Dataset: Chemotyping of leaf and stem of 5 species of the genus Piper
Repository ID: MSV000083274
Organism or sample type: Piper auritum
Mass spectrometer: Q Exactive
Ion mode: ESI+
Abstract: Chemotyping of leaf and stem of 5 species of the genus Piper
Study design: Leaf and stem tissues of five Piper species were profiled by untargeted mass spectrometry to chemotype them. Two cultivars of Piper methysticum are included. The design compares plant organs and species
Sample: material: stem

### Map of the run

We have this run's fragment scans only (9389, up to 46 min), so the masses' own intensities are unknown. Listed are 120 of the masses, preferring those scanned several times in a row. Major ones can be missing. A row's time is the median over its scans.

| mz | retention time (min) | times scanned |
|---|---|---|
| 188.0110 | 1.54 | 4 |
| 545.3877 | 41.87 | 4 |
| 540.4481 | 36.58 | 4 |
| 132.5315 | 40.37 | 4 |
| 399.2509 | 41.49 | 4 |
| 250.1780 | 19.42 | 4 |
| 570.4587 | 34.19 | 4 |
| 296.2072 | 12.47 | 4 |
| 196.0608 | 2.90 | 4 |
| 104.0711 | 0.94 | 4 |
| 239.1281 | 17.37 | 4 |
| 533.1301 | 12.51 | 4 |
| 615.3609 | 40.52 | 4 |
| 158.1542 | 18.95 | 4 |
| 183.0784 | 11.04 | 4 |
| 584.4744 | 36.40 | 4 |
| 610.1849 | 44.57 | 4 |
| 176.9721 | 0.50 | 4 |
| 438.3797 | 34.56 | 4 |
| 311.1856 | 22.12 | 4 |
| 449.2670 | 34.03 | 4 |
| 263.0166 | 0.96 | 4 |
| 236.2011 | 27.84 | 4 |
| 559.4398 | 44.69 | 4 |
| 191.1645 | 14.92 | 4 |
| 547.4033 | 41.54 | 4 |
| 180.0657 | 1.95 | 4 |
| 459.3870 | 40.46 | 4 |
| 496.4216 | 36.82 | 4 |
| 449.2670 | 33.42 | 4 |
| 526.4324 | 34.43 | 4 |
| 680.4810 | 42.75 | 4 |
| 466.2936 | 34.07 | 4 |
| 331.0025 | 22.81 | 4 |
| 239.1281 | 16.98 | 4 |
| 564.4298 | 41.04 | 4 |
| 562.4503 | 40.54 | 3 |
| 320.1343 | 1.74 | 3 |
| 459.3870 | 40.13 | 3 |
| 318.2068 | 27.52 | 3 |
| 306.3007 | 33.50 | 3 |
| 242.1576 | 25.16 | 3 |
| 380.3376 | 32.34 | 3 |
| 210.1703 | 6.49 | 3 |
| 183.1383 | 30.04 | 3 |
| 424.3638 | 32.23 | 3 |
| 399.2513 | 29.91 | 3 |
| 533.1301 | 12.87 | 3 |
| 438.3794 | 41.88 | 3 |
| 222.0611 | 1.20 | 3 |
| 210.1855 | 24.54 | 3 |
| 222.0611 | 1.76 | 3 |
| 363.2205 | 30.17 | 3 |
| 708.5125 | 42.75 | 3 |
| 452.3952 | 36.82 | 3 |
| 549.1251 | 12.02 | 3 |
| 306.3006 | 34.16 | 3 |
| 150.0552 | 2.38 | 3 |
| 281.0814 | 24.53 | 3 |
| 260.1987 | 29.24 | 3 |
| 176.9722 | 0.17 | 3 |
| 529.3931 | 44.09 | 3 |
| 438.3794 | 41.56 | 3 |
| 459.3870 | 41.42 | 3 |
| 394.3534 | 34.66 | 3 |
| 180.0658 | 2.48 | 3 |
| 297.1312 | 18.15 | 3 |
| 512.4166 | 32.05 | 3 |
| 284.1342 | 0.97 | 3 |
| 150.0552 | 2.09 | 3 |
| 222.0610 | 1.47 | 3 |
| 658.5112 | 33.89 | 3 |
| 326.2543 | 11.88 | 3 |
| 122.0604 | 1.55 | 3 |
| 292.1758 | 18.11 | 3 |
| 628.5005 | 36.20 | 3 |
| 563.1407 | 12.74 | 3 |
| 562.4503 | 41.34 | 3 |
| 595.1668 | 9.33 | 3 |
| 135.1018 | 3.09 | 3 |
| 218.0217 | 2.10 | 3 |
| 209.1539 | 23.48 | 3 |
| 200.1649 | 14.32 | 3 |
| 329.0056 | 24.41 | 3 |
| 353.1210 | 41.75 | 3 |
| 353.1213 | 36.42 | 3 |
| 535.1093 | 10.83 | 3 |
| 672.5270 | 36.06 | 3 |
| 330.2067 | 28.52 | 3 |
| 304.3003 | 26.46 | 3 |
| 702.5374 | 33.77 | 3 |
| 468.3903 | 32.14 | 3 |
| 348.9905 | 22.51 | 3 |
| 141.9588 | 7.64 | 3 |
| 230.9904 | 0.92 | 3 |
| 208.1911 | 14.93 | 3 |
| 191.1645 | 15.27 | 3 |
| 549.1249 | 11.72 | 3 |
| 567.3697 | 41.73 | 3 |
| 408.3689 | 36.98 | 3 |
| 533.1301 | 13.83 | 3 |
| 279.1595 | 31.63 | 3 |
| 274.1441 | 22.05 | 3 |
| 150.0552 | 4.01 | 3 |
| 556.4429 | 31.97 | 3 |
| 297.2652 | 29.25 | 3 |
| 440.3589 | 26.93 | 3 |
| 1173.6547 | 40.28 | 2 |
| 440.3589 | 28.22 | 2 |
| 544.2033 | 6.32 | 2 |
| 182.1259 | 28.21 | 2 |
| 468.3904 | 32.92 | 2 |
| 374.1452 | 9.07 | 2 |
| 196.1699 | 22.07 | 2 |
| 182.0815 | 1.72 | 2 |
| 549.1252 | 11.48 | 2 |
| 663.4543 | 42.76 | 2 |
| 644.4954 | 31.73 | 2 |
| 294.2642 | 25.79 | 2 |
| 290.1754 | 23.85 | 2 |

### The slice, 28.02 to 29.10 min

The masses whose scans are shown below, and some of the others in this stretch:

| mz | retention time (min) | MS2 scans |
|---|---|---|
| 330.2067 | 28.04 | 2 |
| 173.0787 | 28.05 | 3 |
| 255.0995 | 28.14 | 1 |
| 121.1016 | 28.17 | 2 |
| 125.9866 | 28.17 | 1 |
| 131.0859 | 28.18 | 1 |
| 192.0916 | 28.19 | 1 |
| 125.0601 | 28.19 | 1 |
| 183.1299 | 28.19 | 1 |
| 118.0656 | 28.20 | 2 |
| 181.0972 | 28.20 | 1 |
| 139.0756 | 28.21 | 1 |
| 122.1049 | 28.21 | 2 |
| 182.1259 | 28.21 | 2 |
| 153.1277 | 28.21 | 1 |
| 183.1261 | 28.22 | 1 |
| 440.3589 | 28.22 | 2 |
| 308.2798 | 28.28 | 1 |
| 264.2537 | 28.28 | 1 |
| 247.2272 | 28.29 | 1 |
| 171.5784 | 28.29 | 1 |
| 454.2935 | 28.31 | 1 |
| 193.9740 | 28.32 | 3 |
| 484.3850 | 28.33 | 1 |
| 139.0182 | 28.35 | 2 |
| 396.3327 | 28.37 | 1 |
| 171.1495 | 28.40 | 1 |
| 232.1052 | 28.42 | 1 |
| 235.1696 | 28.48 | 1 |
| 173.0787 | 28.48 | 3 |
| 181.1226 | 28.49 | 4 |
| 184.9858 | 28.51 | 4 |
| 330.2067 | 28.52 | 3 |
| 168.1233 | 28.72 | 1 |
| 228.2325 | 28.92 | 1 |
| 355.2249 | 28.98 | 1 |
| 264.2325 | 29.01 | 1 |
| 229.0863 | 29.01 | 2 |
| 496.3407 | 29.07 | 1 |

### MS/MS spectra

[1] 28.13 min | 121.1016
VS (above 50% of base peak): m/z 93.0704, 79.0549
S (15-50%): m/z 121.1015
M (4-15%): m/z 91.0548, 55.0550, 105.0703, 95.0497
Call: Composition C9H13+; not identified further. (p = 1.00).
Peaks: 55.0550 C4H7+; 79.0549 C6H7+; 91.0548 C7H7+; 93.0704 C7H9+; 105.0703 C8H9+; 121.1015 C9H13+ (precursor)

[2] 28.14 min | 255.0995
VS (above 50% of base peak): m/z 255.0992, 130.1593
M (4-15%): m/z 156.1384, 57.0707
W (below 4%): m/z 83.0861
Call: Composition C14H16NaO3+; not identified further. This ion alone may not settle the call.

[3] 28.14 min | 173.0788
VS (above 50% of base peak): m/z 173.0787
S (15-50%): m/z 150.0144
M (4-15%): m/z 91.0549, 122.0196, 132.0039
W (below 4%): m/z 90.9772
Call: Tentative composition C6H14NaO4+. This ion alone may not settle the call.

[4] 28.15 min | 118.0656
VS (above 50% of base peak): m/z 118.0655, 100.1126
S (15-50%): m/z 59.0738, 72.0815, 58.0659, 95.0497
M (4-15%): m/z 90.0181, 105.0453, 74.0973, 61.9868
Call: Composition C8H8N+; not identified further.

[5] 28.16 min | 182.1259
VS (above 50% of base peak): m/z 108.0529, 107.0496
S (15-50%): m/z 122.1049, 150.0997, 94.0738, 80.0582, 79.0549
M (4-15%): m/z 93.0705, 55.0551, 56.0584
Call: Composition C11H17O2+; not identified further. What was isolated is the M+1 isotope of that ion.

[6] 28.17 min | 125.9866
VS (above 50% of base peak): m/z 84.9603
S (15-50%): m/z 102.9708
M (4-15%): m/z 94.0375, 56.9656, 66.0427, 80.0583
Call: Likely calcium adduct ion: CaC3H4NO2+. (p = 0.65)

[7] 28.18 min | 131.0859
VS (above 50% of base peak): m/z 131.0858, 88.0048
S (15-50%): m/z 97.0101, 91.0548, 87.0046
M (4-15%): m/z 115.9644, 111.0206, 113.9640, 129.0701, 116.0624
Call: Tentative composition C10H11+.

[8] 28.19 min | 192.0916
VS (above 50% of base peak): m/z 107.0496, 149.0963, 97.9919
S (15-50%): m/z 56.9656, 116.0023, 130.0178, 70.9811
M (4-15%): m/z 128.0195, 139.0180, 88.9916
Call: Not annotated.

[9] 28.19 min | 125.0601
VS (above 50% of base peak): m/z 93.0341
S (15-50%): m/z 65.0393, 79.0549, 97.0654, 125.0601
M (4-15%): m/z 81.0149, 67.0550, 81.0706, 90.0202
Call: Tentatively Guaiacol, COc1ccccc1O (C7H8O2, [M+H]+). (p = 0.66).
Peaks: 65.0393 C5H5+; 67.0550 C5H7+; 79.0549 C6H7+; 81.0706 C6H9+; 93.0341 C6H5O+; 97.0654 C6H9O+; 125.0601 C7H9O2+ (precursor)
Candidates for C7H8O2 [M+H]+, with the chance of each: Guaiacol, COc1ccccc1O 66%; methyl (E)-hex-2-en-4-ynoate, CC#CC=CC(=O)OC 7%; cyclopenta-2,4-dien-1-ylidene(methoxy)methanol, COC(O)=C1C=CC=C1 7%; something else 20%

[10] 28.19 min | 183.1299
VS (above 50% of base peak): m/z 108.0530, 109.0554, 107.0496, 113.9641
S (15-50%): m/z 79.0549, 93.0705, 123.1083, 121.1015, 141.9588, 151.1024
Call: Losses from the precursor: C2H4O2 to 123.1083.

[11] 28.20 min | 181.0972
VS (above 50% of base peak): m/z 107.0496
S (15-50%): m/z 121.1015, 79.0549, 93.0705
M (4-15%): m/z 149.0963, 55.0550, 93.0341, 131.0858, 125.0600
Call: Tentative composition C9H13N2O2+. (p = 0.74).
Peaks: 55.0550 C4H7+; 79.0549 C6H7+; 93.0341 C6H5O+; 93.0705 C7H9+; 107.0496 C7H7O+; 125.0600 C7H9O2+

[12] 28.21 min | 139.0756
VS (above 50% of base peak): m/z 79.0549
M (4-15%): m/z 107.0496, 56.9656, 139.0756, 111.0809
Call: Composition C8H11O2+; not identified further. (p = 0.99).
Peaks: 79.0549 C6H7+; 107.0496 C7H7O+; 111.0809 C7H11O+; 139.0756 C8H11O2+ (precursor)
Candidates, with the chance of each: methyl cyclohexa-2,5-diene-1-carboxylate, COC(=O)C1C=CCC=C1 as [M+H]+ 18%; methyl (1S,6S)-6-hydroxycyclohex-3-ene-1-carboxylate, COC(=O)C1CC=CCC1O as [M+H-H2O]+ 4%; something else 78%

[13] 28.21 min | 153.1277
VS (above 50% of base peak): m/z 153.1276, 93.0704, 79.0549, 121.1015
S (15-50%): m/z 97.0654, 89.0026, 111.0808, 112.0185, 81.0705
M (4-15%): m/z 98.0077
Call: Composition C10H17O+; not identified further. (p = 0.99).
Peaks: 79.0549 C6H7+; 81.0705 C6H9+; 93.0704 C7H9+; 97.0654 C6H9O+; 111.0808 C7H11O+; 121.1015 C9H13+; 153.1276 C10H17O+ (precursor)

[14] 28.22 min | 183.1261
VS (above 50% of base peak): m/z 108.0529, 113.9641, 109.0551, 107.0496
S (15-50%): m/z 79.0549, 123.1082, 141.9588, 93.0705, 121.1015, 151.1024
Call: By mass alone: 121.1015 C9H13+.

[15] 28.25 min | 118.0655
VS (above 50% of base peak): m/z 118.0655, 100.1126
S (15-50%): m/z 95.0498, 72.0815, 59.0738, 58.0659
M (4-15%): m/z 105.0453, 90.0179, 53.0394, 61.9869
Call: Composition C8H8N+; not identified further.

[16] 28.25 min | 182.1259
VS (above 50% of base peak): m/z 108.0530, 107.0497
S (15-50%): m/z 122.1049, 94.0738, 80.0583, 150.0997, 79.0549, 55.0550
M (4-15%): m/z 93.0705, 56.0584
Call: Composition C11H17O2+; not identified further. What was isolated is the M+1 isotope of that ion.

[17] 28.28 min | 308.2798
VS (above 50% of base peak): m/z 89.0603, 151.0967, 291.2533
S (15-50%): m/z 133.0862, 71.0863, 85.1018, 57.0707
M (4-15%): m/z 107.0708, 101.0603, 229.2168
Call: Ion C16H38NO4+, likely [M+NH4]+ of C16H34O4; structure open. (p = 0.96). Likely class: Organooxygen compounds.
Peaks: 57.0707 C4H9+; 71.0863 C5H11+; 85.1018 C6H13+; 101.0603 C5H9O2+; 107.0708 C4H11O3+; 151.0967 C6H15O4+; 229.2168 C14H29O2+; 291.2533 C16H35O4+
Candidates for C16H34O4 [M+NH4]+, with the chance of each: 2-[2-(2-decoxyethoxy)ethoxy]ethanol, CCCCCCCCCCOCCOCCOCCO 49%; 2-[2-[2-(8-methylnonoxy)ethoxy]ethoxy]ethanol, CC(C)CCCCCCCOCCOCCOCCO 14%; 2-[2-[2-(3-methylnonoxy)ethoxy]ethoxy]ethanol, CCCCCCC(C)CCOCCOCCOCCO 6%; 2-[2-[2-(7-methylnonoxy)ethoxy]ethoxy]ethanol, CCC(C)CCCCCCOCCOCCOCCO 4%; something else 27%

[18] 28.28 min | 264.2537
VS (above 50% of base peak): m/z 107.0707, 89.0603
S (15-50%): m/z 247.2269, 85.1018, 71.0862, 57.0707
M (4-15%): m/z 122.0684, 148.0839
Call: Ion C14H34NO3+, likely [M+NH4]+ of C14H30O3; structure open. (p = 0.96).
Peaks: 57.0707 C4H9+; 71.0862 C5H11+; 85.1018 C6H13+; 107.0707 C4H11O3+; 247.2269 C14H31O3+
Candidates for C14H30O3 [M+NH4]+, with the chance of each: 2-(2-decoxyethoxy)ethanol, CCCCCCCCCCOCCOCCO 24%; 2-[2-(8-methylnonoxy)ethoxy]ethanol, CC(C)CCCCCCCOCCOCCO 8%; 2-[2-(7-methylnonoxy)ethoxy]ethanol, CCC(C)CCCCCCOCCOCCO 4%; something else 64%

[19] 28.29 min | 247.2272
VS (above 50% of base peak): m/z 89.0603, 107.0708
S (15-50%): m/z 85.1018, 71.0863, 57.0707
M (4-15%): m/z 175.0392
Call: Appears at about the same time as scan 18, and together they fit one molecule, C14H30O3, as [M+NH4]+ there and [M+H]+ here. [M+H]+ of C14H30O3; a weak lead is 2-(2-decoxyethoxy)ethanol, CCCCCCCCCCOCCOCCO or something close to it. (p = 0.69). Likely class: Organooxygen compounds.
Peaks: 57.0707 C4H9+; 71.0863 C5H11+; 85.1018 C6H13+; 107.0708 C4H11O3+

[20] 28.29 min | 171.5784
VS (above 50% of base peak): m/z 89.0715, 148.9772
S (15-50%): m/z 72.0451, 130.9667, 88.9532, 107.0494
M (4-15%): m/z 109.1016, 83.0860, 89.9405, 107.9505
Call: Not annotated.

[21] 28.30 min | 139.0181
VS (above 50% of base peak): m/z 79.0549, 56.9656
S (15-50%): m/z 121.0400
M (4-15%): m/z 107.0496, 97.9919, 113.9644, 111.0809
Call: Likely calcium adduct ion: CaC4H7N2O+. A better scan would help confirm this. (p = 0.90)

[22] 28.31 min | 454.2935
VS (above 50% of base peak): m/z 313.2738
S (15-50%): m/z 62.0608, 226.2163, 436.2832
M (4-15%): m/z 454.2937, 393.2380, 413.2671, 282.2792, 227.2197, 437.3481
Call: LPE 16:0, C21H44NO7P, [M+H]+; lysophosphatidylethanolamine by its class-specific fragments.
Peaks: 62.0608 C2H8NO+; 226.2163 C14H28NO+; 282.2792 C18H36NO+; 313.2738 C19H37O3+; 413.2671 C19H42O7P+; 436.2832 C21H43NO6P+; 454.2937 C21H45NO7P+ (precursor)

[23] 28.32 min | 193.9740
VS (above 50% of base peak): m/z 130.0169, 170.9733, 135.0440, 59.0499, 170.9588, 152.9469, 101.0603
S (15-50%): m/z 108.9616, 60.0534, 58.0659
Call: No annotation.

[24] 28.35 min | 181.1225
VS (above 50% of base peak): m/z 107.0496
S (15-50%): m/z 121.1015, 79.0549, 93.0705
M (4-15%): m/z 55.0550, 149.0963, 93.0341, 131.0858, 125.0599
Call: Ion C11H17O2+, likely [M+H]+ of C11H16O2; structure open. (p = 0.73).
Peaks: 55.0550 C4H7+; 79.0549 C6H7+; 93.0341 C6H5O+; 93.0705 C7H9+; 107.0496 C7H7O+; 121.1015 C9H13+; 125.0599 C7H9O2+; 131.0858 C10H11+; 149.0963 C10H13O+

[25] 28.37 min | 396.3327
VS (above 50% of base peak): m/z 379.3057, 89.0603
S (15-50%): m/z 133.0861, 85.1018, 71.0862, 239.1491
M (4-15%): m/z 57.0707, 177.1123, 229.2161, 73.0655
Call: Ion C20H46NO6+, likely [M+NH4]+ of C20H42O6; structure open. (p = 0.98). Likely class: Organooxygen compounds.
Peaks: 57.0707 C4H9+; 71.0862 C5H11+; 73.0655 C4H9O+; 85.1018 C6H13+; 89.0603 C4H9O2+; 133.0861 C6H13O3+; 177.1123 C8H17O4+; 239.1491 C10H23O6+; 379.3057 C20H43O6+
Candidates for C20H42O6 [M+NH4]+, with the chance of each: 2-[2-[2-[2-(2-decoxyethoxy)ethoxy]ethoxy]ethoxy]ethanol, CCCCCCCCCCOCCOCCOCCOCCOCCO 52%; CCCCC(C)CCCCOCCOCCOCCOCCOCCO 6%; CCCCCCC(C)CCOCCOCCOCCOCCOCCO 5%; CC(C)CCCCCCCOCCOCCOCCOCCOCCO 4%; CCCCCC(C)CCCOCCOCCOCCOCCOCCO 4%; something else 29%

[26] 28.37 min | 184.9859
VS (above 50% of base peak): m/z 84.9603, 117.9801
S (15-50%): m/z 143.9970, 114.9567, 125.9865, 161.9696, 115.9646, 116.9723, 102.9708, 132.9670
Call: Likely inorganic or metal-containing ion. (p = 0.80)

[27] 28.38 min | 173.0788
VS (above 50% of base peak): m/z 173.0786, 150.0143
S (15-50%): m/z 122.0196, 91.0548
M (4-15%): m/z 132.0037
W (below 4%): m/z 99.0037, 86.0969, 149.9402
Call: Composition C6H14NaO4+; not identified further. This ion alone may not settle the call.

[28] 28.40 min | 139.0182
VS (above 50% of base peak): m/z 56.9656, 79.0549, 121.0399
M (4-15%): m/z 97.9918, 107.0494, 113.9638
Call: Likely calcium adduct ion: CaC4H7N2O+. (p = 0.92)

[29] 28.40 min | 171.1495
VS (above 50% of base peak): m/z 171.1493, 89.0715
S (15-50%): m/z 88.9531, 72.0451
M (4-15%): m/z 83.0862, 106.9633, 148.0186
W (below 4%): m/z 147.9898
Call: Tentatively 3-Cyclohexyl-1,1-dimethylurea, CN(C)C(=O)NC1CCCCC1 (C9H18N2O, [M+H]+). (p = 0.52).
Peaks: 72.0451 C3H6NO+; 83.0862 C6H11+; 89.0715 C3H9N2O+; 171.1493 C9H19N2O+ (precursor)
Candidates for C9H18N2O [M+H]+, with the chance of each: 3-Cyclohexyl-1,1-dimethylurea, CN(C)C(=O)NC1CCCCC1 52%; something else 48%

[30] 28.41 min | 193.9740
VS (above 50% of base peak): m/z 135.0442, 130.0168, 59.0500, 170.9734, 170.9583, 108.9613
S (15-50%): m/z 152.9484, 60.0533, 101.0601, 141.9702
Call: No annotation.

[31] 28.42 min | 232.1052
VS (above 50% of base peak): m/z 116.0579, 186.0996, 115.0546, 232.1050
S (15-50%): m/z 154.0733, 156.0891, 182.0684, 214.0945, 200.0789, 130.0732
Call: Composition C14H15O3+; not identified further. What was isolated is the M+1 isotope of that ion.

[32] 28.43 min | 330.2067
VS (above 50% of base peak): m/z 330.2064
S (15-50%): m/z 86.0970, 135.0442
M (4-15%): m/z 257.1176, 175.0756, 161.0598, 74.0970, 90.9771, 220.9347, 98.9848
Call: Tentatively pipercallosine, CC(C)CNC(=O)C=CC=CCCCCc1ccc2c(c1)OCO2 (C20H27NO3, [M+H]+). (p = 0.57). Likely class: Benzodioxoles.
Peaks: 74.0970 C4H12N+; 86.0970 C5H12N+; 135.0442 C8H7O2+; 161.0598 C10H9O2+; 175.0756 C11H11O2+; 257.1176 C16H17O3+; 330.2064 C20H28NO3+ (precursor)
Candidates for C20H27NO3 [M+H]+, with the chance of each: pipercallosine, CC(C)CNC(=O)C=CC=CCCCCc1ccc2c(c1)OCO2 57%; something else 43%

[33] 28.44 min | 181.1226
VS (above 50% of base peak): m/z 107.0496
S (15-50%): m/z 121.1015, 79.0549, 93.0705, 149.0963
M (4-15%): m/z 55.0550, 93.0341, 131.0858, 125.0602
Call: Ion C11H17O2+, likely [M+H]+ of C11H16O2; structure open. (p = 0.73).
Peaks: 55.0550 C4H7+; 79.0549 C6H7+; 93.0341 C6H5O+; 93.0705 C7H9+; 107.0496 C7H7O+; 121.1015 C9H13+; 125.0602 C7H9O2+; 131.0858 C10H11+; 149.0963 C10H13O+

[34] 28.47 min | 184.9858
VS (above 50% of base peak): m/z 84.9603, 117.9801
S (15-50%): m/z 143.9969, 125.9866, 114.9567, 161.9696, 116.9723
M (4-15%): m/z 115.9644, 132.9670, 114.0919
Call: Likely inorganic or metal-containing ion. (p = 0.80)

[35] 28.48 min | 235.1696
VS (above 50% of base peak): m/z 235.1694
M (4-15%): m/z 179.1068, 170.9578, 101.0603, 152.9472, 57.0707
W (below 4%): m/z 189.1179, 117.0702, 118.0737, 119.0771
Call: Tentatively 3,5-Ditert-butyl-4-hydroxybenzaldehyde, CC(C)(C)c1cc(C=O)cc(C(C)(C)C)c1O (C15H22O2, [M+H]+). (p = 0.62).
Peaks: 57.0707 C4H9+; 101.0603 C5H9O2+; 117.0702 C9H9+; 179.1068 C11H15O2+; 235.1694 C15H23O2+ (precursor)
Candidates for C15H22O2 [M+H]+, with the chance of each: 3,5-Ditert-butyl-4-hydroxybenzaldehyde, CC(C)(C)c1cc(C=O)cc(C(C)(C)C)c1O 62%; 3,5-Di-tert-butylsalicylaldehyde, CC(C)(C)c1cc(C=O)c(O)c(C(C)(C)C)c1 16%; something else 22%

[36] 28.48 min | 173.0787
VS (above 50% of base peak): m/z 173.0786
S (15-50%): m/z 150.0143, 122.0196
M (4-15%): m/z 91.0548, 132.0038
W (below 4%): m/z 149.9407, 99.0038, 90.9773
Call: Composition C6H14NaO4+; not identified further. This ion alone may not settle the call.

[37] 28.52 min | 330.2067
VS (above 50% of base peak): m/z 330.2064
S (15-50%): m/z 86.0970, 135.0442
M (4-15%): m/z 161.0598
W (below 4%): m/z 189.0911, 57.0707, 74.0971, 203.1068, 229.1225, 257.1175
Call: [M+H]+ of C20H27NO3; a weak lead is Retrofractamide C, CC(C)CNC(=O)C=CCCCCC=Cc1ccc2c(c1)OCO2 or something close to it. (p = 0.52). Likely class: Benzodioxoles.
Peaks: 57.0707 C4H9+; 74.0971 C4H12N+; 86.0970 C5H12N+; 135.0442 C8H7O2+; 161.0598 C10H9O2+; 189.0911 C12H13O2+; 203.1068 C13H15O2+; 229.1225 C15H17O2+; 257.1175 C16H17O3+; 330.2064 C20H28NO3+ (precursor)
Candidates for C20H27NO3 [M+H]+, with the chance of each: Retrofractamide C, CC(C)CNC(=O)C=CCCCCC=Cc1ccc2c(c1)OCO2 28%; something else 72%

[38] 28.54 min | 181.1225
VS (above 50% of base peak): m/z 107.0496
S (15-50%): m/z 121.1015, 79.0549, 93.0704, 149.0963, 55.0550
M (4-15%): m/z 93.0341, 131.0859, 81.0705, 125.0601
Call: Ion C11H17O2+, likely [M+H]+ of C11H16O2; structure open. (p = 0.73).
Peaks: 55.0550 C4H7+; 79.0549 C6H7+; 81.0705 C6H9+; 93.0341 C6H5O+; 93.0704 C7H9+; 107.0496 C7H7O+; 121.1015 C9H13+; 125.0601 C7H9O2+; 131.0859 C10H11+; 149.0963 C10H13O+

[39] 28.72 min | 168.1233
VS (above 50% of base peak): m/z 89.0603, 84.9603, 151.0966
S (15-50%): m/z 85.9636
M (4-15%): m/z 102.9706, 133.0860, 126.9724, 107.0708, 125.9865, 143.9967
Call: Ion C6H18NO4+, likely [M+NH4]+ of C6H14O4; structure open. (p = 1.00). Likely class: Organooxygen compounds.
Peaks: 89.0603 C4H9O2+; 107.0708 C4H11O3+; 133.0860 C6H13O3+; 151.0966 C6H15O4+
Candidates for C6H14O4 [M+NH4]+, with the chance of each: Triethylene glycol, OCCOCCOCCO 53%; something else 47%

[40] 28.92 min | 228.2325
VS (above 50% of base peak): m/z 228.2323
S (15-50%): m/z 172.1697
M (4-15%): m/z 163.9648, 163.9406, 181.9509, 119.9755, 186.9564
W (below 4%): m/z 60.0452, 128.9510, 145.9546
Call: Likely inorganic or metal-containing ion. (p = 0.80)

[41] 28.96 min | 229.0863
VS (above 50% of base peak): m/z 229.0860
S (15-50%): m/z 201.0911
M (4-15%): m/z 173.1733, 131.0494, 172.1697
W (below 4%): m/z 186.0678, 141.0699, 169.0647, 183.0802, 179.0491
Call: Tentatively Desmethoxyyangonin, COc1cc(C=Cc2ccccc2)oc(=O)c1 (C14H12O3, [M+H]+). (p = 0.54). Likely class: Kavalactones.
Peaks: 131.0494 C9H7O+; 141.0699 C11H9+; 169.0647 C12H9O+; 179.0491 C13H7O+; 183.0802 C13H11O+; 186.0678 C12H10O2+•; 201.0911 C13H13O2+; 229.0860 C14H13O3+ (precursor)
Candidates for C14H12O3 [M+H]+, with the chance of each: Desmethoxyyangonin, COc1cc(C=Cc2ccccc2)oc(=O)c1 54%; something else 46%

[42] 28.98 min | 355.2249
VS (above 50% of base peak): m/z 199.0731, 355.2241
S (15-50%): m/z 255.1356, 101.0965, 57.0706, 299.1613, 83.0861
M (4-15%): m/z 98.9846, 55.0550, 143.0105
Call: Ion C16H36O6P+, likely [M+H]+ of C16H35O6P; structure open. (p = 0.97). Likely class: Organic phosphoric acids and derivatives.
Peaks: 55.0550 C4H7+; 57.0706 C4H9+; 83.0861 C6H11+; 98.9846 H4O4P+; 101.0965 C6H13O+; 143.0105 C2H8O5P+; 199.0731 C6H16O5P+; 255.1356 C10H24O5P+; 299.1613 C12H28O6P+; 355.2241 C16H36O6P+ (precursor)
Candidates for C16H35O6P [M+H]+, with the chance of each: CCCCOCCOP(=O)(OCCCC)OCCOCCCC (in silico) 22%; something else 78%

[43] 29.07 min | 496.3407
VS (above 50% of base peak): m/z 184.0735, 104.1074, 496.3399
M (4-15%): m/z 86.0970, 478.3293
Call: Fragments are those of a lysophosphatidylcholine. Mass fits LPC 16:0, C24H50NO7P, as [M+H]+.
Peaks: 86.0970 C5H12N+; 104.1074 C5H14NO+; 184.0735 C5H15NO4P+; 478.3293 C24H49NO6P+; 496.3399 C24H51NO7P+ (precursor)

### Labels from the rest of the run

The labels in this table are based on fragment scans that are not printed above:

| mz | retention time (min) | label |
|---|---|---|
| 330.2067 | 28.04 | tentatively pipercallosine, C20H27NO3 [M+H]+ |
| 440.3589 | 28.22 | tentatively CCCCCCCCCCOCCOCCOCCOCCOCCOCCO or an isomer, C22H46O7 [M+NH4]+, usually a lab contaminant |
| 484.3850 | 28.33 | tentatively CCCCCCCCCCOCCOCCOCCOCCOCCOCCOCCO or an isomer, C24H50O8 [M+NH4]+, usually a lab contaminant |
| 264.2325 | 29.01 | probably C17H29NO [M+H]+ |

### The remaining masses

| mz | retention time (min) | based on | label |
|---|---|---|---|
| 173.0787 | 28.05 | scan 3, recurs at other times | tentatively C6H14NaO4+ (perhaps background, or a peak's tail) |
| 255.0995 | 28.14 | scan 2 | probably C14H16NaO3+ |
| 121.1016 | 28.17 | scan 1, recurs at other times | C9H13+ (perhaps background, or a peak's tail) |
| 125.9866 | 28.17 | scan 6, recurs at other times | probably a calcium adduct ion (perhaps background, or a peak's tail) |
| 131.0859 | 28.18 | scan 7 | tentatively C10H11+ |
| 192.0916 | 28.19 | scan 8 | no label |
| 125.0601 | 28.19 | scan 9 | tentatively Guaiacol, C7H8O2 [M+H]+ |
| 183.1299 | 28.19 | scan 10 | no label |
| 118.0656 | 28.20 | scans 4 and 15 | probably C8H8N+ |
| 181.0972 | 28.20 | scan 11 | tentatively C9H13N2O2+ |
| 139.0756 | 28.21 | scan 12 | C8H11O2+ |
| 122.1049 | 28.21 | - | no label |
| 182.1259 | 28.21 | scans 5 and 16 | perhaps an isotope peak of C11H17O2+ |
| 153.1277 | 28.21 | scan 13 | C10H17O+ |
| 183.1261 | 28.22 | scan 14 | no label |
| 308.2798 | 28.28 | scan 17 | probably C16H34O4 [M+NH4]+ |
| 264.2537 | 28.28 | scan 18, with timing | probably [M+NH4]+ of the molecule that gives 247.2272 (tentatively 2-(2-decoxyethoxy)ethanol or an isomer), usually a lab contaminant |
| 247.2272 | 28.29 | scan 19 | tentatively 2-(2-decoxyethoxy)ethanol or an isomer, C14H30O3 [M+H]+, usually a lab contaminant |
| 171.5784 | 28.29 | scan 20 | no label |
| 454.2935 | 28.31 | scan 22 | LPE 16:0, C21H44NO7P [M+H]+ |
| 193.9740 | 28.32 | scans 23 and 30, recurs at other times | no label (perhaps background, or a peak's tail) |
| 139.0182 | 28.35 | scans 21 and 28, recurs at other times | probably a calcium adduct ion (perhaps background, or a peak's tail) |
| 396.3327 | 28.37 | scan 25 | probably C20H42O6 [M+NH4]+ |
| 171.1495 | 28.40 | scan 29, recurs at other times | tentatively 3-Cyclohexyl-1,1-dimethylurea, C9H18N2O [M+H]+ (perhaps background, or a peak's tail) |
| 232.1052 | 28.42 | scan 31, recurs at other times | perhaps an isotope peak of C14H15O3+ (perhaps background, or a peak's tail) |
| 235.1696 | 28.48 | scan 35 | tentatively 3,5-Ditert-butyl-4-hydroxybenzaldehyde, C15H22O2 [M+H]+, usually a lab contaminant |
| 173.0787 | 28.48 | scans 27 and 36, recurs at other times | probably C6H14NaO4+ (perhaps background, or a peak's tail) |
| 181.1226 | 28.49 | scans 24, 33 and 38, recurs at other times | probably C11H16O2 [M+H]+ (perhaps background, or a peak's tail) |
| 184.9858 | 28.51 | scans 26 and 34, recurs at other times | probably an inorganic or metal-containing ion (perhaps background, or a peak's tail) |
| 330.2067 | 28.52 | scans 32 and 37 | tentatively pipercallosine, C20H27NO3 [M+H]+ |
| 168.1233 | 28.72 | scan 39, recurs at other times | probably C6H14O4 [M+NH4]+ (perhaps background, or a peak's tail) |
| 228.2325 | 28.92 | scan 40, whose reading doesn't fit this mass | no label |
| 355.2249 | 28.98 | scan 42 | probably C16H35O6P [M+H]+ |
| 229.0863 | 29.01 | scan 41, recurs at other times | tentatively Desmethoxyyangonin, C14H12O3 [M+H]+ (perhaps background, or a peak's tail) |
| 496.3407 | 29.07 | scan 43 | LPC 16:0, C24H50NO7P [M+H]+ |

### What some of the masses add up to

- At 28.29 min, 2 masses probably come from one molecule, tentatively 2-(2-decoxyethoxy)ethanol or an isomer (C14H30O3), usually a lab contaminant: 247.2272 [M+H]+ and 264.2537 [M+NH4]+.